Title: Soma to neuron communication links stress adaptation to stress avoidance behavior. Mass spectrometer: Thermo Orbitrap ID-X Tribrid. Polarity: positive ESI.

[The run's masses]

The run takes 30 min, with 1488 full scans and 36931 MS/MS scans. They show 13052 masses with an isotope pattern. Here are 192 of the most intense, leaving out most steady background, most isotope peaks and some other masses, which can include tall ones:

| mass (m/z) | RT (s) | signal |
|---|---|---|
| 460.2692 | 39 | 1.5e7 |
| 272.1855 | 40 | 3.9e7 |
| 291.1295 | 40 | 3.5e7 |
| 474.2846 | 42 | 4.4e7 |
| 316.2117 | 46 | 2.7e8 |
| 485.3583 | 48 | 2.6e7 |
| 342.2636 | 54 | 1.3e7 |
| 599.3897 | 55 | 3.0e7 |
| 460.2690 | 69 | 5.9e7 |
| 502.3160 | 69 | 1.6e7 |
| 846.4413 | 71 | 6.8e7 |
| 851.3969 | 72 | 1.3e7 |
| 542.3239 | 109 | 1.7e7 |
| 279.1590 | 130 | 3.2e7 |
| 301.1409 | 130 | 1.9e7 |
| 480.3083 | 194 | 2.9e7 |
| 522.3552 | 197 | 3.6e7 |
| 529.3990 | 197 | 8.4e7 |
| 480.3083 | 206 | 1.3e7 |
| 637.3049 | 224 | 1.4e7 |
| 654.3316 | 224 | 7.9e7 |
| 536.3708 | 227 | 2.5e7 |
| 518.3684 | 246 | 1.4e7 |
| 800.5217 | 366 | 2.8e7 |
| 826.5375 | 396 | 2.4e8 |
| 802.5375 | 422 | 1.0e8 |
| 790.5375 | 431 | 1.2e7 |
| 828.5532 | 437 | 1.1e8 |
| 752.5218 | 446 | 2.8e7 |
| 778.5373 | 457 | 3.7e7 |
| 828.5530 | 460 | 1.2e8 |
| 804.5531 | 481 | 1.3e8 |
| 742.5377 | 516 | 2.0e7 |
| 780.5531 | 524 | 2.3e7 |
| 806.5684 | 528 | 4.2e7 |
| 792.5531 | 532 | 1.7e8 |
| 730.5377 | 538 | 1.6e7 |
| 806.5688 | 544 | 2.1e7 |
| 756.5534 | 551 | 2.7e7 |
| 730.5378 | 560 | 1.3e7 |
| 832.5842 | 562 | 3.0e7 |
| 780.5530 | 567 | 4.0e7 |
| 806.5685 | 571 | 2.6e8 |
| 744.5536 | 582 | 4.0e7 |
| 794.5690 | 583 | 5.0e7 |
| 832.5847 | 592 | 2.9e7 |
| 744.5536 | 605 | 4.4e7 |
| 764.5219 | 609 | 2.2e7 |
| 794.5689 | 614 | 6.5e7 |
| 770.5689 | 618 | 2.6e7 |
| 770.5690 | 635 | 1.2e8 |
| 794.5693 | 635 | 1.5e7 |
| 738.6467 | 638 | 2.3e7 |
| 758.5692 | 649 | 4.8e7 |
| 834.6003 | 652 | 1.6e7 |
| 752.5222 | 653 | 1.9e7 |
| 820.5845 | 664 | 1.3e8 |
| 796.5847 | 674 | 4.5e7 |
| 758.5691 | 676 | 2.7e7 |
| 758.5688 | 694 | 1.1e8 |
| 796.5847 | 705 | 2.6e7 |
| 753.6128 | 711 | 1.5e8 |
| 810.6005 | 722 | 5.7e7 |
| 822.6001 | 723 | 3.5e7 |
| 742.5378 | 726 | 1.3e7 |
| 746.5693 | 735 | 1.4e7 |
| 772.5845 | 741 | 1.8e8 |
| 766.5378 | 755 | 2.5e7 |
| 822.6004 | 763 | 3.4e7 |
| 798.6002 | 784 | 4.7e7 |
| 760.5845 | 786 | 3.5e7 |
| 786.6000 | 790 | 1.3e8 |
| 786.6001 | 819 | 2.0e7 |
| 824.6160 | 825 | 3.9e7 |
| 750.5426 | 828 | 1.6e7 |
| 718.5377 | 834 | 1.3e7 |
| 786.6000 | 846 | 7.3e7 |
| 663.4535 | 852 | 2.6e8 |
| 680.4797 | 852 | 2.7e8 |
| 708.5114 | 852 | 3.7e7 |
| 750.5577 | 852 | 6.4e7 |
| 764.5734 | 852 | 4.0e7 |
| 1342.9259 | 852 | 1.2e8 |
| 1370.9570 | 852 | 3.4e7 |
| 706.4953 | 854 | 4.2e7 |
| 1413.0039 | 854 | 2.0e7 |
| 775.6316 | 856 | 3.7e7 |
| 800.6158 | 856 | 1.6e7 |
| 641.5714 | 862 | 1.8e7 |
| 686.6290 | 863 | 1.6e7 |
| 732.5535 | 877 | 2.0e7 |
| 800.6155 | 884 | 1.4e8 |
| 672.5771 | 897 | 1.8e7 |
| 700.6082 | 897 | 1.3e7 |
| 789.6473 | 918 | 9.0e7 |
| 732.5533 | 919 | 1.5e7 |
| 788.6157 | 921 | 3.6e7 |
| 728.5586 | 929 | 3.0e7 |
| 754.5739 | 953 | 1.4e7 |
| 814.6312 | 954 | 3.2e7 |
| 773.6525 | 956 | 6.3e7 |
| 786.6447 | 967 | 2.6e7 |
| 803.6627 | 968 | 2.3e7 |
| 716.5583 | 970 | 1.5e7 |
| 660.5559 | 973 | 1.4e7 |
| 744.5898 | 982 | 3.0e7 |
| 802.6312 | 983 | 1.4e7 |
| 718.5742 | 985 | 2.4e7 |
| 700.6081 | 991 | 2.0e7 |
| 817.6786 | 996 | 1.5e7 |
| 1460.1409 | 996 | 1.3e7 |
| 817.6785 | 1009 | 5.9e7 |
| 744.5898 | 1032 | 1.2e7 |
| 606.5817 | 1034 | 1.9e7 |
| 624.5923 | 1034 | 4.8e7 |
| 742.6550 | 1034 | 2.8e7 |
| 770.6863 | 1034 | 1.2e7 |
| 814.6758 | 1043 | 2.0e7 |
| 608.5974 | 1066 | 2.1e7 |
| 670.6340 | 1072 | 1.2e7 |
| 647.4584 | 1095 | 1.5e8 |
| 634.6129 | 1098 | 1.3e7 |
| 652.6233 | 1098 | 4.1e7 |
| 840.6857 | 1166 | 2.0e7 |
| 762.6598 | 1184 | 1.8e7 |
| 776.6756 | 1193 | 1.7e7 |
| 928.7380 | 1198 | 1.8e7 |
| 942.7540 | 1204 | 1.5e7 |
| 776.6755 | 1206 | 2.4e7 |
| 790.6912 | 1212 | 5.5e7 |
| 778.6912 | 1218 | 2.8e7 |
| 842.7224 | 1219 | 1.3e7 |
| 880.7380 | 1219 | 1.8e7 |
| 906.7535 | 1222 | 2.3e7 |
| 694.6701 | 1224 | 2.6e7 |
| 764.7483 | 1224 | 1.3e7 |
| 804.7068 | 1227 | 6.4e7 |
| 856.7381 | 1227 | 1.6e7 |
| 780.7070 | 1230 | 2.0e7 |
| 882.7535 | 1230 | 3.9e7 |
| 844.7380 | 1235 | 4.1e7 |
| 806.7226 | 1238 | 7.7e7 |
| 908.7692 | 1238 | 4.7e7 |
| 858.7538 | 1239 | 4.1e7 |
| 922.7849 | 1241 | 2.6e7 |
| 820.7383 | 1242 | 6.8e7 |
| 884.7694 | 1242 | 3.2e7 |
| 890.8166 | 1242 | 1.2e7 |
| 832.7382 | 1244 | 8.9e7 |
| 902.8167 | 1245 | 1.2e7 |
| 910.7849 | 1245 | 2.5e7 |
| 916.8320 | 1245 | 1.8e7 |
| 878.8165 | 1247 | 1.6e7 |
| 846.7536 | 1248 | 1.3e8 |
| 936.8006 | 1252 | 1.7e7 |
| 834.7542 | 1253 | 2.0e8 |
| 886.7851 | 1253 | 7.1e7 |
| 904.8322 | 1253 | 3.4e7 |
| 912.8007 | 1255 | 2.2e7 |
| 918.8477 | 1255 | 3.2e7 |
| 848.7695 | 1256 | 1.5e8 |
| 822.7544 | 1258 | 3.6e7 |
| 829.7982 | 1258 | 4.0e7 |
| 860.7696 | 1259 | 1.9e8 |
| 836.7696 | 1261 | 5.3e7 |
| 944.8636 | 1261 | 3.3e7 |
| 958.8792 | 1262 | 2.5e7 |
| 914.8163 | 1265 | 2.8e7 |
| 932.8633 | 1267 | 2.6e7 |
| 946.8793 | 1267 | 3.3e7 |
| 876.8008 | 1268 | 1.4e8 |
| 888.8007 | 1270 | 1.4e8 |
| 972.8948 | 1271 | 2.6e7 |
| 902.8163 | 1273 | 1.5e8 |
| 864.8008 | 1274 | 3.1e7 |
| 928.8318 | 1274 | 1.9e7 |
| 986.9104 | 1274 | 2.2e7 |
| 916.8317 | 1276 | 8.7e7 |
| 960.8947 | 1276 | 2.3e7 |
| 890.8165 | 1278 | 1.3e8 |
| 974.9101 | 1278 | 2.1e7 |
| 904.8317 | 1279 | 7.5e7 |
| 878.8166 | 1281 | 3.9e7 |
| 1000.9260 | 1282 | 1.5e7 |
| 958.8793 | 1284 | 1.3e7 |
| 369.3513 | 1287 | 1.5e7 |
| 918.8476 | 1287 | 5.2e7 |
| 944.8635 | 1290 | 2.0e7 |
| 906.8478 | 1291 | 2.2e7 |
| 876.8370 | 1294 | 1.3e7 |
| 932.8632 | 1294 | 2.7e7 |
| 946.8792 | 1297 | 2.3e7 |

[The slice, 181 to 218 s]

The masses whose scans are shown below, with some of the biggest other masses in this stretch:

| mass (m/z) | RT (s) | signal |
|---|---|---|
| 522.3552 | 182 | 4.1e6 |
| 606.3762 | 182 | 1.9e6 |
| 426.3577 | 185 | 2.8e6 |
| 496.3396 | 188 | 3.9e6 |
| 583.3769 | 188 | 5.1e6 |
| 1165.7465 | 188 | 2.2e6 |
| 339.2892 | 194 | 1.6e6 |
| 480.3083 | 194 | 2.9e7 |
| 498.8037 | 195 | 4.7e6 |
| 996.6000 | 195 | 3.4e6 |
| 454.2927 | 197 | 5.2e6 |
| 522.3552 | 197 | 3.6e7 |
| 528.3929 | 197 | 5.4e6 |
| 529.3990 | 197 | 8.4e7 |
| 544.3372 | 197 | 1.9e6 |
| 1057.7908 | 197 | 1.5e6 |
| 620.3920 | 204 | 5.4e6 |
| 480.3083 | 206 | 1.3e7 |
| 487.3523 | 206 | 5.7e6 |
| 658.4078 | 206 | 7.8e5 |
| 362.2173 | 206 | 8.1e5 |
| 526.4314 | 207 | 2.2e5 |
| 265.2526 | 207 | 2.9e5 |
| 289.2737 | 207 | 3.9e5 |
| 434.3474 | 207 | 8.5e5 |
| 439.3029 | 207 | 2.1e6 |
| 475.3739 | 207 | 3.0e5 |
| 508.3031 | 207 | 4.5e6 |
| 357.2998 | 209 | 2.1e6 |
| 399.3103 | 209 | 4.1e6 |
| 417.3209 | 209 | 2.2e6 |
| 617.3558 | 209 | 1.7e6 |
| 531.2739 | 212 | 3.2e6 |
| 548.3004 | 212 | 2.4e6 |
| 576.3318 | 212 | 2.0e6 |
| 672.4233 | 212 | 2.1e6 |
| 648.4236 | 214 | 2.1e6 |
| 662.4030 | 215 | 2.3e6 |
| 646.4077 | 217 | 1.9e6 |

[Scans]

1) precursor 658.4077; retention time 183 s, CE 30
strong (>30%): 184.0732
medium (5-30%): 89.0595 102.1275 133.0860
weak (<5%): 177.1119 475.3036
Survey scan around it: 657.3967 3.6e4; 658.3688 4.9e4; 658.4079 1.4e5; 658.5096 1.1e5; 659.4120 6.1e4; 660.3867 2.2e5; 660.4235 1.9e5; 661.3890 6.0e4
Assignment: Tentatively the lipid PS O-28:4 (C34H60NO9P, [M+H]+). The spectrum may be mixed.
Annotated peaks: 475.3036: C28H43O6+ | 184.0732: C5H15NO4P+ | 102.1275: C6H16N+

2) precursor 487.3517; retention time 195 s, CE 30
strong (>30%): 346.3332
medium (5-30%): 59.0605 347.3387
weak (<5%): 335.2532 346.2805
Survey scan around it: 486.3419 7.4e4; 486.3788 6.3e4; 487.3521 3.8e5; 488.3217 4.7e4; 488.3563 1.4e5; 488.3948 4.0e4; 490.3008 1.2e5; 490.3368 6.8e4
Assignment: Neutral losses: C2H8NO4P to 346.3332. Fragments with one fitting formula: 59.0605 C2H7N2+.

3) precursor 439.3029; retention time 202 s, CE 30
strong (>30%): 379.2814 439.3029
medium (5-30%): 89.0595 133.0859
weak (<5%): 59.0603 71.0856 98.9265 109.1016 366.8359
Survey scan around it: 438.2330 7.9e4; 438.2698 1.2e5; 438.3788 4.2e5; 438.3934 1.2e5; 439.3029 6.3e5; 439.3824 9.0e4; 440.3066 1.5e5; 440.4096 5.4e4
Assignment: Ion C23H44NaO6+, likely [M+Na]+ of C23H44O6; structure open.
Annotated peaks: 439.3029: C23H44NaO6+ (precursor) | 379.2814: C21H40NaO4+ (loss of C2H4O2) | 109.1016: C8H13+ | 71.0856: C5H11+

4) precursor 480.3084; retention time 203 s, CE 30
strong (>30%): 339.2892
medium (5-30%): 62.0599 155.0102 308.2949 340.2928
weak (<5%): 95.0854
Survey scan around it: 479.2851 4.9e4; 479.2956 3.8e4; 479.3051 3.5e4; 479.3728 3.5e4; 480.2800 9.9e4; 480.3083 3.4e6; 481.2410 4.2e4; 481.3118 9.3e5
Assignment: Fragments are those of a lysophosphatidylethanolamine. Mass fits LPE 18:1, C23H46NO7P, as [M+H]+.
Annotated peaks: 339.2892: C21H39O3+ (loss of C2H8NO4P) | 308.2949: C20H38NO+ (loss of C3H9O6P) | 155.0102: C3H8O5P+ | 95.0854: C7H11+ | 62.0599: C2H8NO+

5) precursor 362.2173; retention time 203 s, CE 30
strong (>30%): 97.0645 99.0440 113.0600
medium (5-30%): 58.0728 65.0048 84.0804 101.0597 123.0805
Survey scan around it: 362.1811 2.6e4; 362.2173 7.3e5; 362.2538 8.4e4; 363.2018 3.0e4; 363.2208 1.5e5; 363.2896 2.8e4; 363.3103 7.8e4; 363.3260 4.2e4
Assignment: Ion formula C17H32NO7+; adduct and structure open.
Annotated peaks: 123.0805: C8H11O+ | 113.0600: C6H9O2+ | 101.0597: C5H9O2+ | 99.0440: C5H7O2+ | 97.0645: C6H9O+

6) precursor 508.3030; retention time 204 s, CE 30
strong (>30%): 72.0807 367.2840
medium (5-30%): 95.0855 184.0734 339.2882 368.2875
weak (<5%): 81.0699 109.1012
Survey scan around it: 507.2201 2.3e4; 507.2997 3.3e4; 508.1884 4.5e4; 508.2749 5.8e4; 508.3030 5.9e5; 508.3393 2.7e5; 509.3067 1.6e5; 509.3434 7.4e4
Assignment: Ion formula C24H47NO8P+; adduct and structure open.
Annotated peaks: 367.2840: C22H39O4+ (loss of C2H8NO4P) | 339.2882: C21H39O3+ (loss of C3H8NO5P) | 184.0734: C5H15NO4P+ | 109.1012: C8H13+ | 95.0855: C7H11+ | 81.0699: C6H9+ | 72.0807: C4H10N+

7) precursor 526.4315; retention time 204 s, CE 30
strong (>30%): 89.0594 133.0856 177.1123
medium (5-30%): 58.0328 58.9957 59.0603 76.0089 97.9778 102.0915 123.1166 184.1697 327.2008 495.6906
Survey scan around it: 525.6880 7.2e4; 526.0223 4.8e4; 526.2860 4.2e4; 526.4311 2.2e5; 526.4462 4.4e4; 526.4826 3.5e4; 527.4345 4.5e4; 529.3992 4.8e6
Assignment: Ion formula C27H60NO8+; adduct and structure open. Likely class: Organooxygen compounds.
Annotated peaks: 327.2008: C14H31O8+ (loss of C13H29N) | 184.1697: C11H22NO+ | 123.1166: C9H15+

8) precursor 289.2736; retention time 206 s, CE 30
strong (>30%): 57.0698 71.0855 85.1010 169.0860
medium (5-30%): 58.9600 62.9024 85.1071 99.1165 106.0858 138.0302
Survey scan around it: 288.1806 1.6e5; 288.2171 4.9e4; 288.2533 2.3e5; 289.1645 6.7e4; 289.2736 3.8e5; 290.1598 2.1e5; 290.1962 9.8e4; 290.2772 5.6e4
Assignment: Ion formula C17H37O3+; adduct and structure open.
Annotated peaks: 99.1165: C7H15+ (loss of C10H22O3) | 85.1010: C6H13+ | 71.0855: C5H11+ | 57.0698: C4H9+

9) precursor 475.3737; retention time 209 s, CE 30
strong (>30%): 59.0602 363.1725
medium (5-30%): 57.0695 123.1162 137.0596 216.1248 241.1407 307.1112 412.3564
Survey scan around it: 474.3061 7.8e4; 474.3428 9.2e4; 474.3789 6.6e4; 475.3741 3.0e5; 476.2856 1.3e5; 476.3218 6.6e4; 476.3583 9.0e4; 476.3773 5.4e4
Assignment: Ion formula C25H51N2O6+; adduct and structure open. Another ion of the same compound would help confirm this.
Annotated peaks: 216.1248: C13H16N2O+• | 137.0596: C8H9O2+ | 123.1162: C9H15+ | 59.0602: C2H7N2+ | 57.0695: C4H9+

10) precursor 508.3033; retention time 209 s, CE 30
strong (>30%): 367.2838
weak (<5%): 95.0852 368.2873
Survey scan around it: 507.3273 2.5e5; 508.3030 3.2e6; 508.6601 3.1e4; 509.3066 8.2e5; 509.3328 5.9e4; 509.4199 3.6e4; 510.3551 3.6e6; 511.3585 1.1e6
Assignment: Ion formula C24H47NO8P+; adduct and structure open.
Annotated peaks: 367.2838: C22H39O4+ (loss of C2H8NO4P) | 95.0852: C7H11+

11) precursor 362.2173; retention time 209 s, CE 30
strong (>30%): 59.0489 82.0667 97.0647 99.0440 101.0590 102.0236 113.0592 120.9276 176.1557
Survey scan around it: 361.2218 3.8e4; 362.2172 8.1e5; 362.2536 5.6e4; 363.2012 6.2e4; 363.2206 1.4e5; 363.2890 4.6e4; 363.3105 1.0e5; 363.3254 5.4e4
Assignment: Ion formula C17H32NO7+; adduct and structure open. A better scan would help confirm this.
Annotated peaks: 176.1557: C13H20+• | 113.0592: C6H9O2+ | 101.0590: C5H9O2+ | 99.0440: C5H7O2+ | 97.0647: C6H9O+ | 59.0489: C3H7O+

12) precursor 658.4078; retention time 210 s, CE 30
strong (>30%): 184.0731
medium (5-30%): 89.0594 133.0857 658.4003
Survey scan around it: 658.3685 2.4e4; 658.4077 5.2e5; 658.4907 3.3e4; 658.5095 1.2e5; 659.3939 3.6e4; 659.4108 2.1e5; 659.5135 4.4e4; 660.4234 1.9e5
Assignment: Tentatively the lipid PS O-28:4 (C34H60NO9P, [M+H]+).
Annotated peaks: 658.4003: C34H61NO9P+ (precursor) | 184.0731: C5H15NO4P+

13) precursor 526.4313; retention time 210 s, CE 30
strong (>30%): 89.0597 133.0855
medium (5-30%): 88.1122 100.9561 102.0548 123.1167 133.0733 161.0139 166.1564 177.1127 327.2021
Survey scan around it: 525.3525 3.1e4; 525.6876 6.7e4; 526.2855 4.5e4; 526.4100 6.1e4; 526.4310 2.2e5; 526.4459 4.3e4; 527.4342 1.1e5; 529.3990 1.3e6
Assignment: Ion C27H60NO8+, likely [M+NH4]+ of C27H56O8; structure open. Likely class: Organooxygen compounds.
Annotated peaks: 123.1167: C9H15+
Candidates for C27H56O8 [M+NH4]+, with the chance of each: CCCCCCCCCCCCCOCCOCCOCCOCCOCCOCCOCCO 0.26 | CCCCCCCCCCCC(C)OCCOCCOCCOCCOCCOCCOCCO (in silico) 0.06 | none of these 0.68

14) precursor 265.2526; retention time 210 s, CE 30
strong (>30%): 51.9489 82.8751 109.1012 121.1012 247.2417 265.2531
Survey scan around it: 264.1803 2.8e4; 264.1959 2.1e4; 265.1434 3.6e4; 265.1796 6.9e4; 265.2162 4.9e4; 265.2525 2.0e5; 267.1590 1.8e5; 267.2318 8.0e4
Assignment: Ion formula C18H33O+; adduct and structure open. Possibly formed in the source.
Annotated peaks: 265.2531: C18H33O+ (precursor) | 247.2417: C18H31+ (loss of H2O) | 121.1012: C9H13+ (loss of C9H20O) | 109.1012: C8H13+ (loss of C10H20O)

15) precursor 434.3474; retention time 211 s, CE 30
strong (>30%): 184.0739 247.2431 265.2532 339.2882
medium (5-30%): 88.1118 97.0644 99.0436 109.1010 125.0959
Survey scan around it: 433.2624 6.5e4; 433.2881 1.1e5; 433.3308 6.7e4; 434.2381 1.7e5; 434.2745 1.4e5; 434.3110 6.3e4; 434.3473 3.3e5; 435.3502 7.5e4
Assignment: Elutes with scan 3, and the two masses fit one molecule, C23H44O6, as [M+Na]+ there and [M+NH4]+ here. From this scan alone: Fragments with one fitting formula: 125.0959 C8H13O+, 109.1010 C8H13+, 99.0436 C5H7O2+, 97.0644 C6H9O+, 88.1118 C5H14N+. The spectrum may be mixed.

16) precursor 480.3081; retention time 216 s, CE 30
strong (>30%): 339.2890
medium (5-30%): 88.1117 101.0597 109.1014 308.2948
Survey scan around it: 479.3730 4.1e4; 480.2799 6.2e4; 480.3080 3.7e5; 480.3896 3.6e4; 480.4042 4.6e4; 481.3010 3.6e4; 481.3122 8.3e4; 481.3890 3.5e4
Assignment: Level 3: LPE 18:1 | C23H46NO7P | [M+H]+. The chain is known only by its carbons and double bonds.
Annotated peaks: 339.2890: C21H39O3+ (loss of C2H8NO4P) | 308.2948: C20H38NO+ (loss of C3H9O6P) | 109.1014: C8H13+ | 101.0597: C5H9O2+ | 88.1117: C5H14N+

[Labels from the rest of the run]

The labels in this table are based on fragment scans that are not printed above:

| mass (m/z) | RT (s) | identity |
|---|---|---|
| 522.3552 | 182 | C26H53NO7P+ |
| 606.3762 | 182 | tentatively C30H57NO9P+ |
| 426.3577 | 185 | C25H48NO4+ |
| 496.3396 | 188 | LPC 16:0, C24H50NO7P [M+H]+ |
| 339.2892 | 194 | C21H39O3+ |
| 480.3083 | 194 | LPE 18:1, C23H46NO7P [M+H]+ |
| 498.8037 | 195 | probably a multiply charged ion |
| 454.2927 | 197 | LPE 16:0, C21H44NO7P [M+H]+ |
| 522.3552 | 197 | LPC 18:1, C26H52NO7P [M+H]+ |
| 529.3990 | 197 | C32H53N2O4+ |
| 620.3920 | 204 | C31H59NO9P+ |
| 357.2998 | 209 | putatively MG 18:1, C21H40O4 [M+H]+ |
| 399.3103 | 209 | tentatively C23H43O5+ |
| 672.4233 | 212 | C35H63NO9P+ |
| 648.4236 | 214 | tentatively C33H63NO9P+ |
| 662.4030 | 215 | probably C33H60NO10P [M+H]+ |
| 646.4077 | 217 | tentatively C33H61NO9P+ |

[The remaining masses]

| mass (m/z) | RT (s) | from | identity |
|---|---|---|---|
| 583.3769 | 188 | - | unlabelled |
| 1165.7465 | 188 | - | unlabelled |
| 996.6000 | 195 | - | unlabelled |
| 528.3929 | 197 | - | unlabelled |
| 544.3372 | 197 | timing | probably [M+Na]+ of the molecule that gives 522.3552 (LPC 18:1) |
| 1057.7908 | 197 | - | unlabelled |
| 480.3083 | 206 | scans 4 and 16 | LPE 18:1, C23H46NO7P [M+H]+ |
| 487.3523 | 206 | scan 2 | unlabelled |
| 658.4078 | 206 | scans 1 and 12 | tentatively PS O-28:4, C34H60NO9P [M+H]+ (the spectrum may be mixed) |
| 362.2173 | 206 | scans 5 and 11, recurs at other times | C17H32NO7+ (perhaps background, or a peak's tail) |
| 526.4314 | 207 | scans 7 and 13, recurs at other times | probably C27H56O8 [M+NH4]+ (perhaps background, or a peak's tail) |
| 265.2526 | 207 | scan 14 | C18H33O+ |
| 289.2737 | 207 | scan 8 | C17H37O3+ |
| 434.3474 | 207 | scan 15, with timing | probably [M+NH4]+ of the molecule that gives 439.3029 (C23H44O6) |
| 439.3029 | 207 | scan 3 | probably C23H44O6 [M+Na]+ |
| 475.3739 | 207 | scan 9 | probably C25H51N2O6+ |
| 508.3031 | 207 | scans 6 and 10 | C24H47NO8P+ |
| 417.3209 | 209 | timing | probably [M+H]+ of the molecule that gives 439.3029 (C23H44O6) |
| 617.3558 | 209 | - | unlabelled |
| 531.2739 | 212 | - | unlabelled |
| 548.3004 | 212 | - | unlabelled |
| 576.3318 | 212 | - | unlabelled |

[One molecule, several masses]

- At 197 s, 2 masses probably come from one molecule, LPC 18:1 (C26H52NO7P): 522.3552 [M+H]+ and 544.3372 [M+Na]+.
- At 207 s, 3 masses probably come from one molecule, C23H44O6: 439.3029 [M+Na]+, 417.3209 [M+H]+ and 434.3474 [M+NH4]+.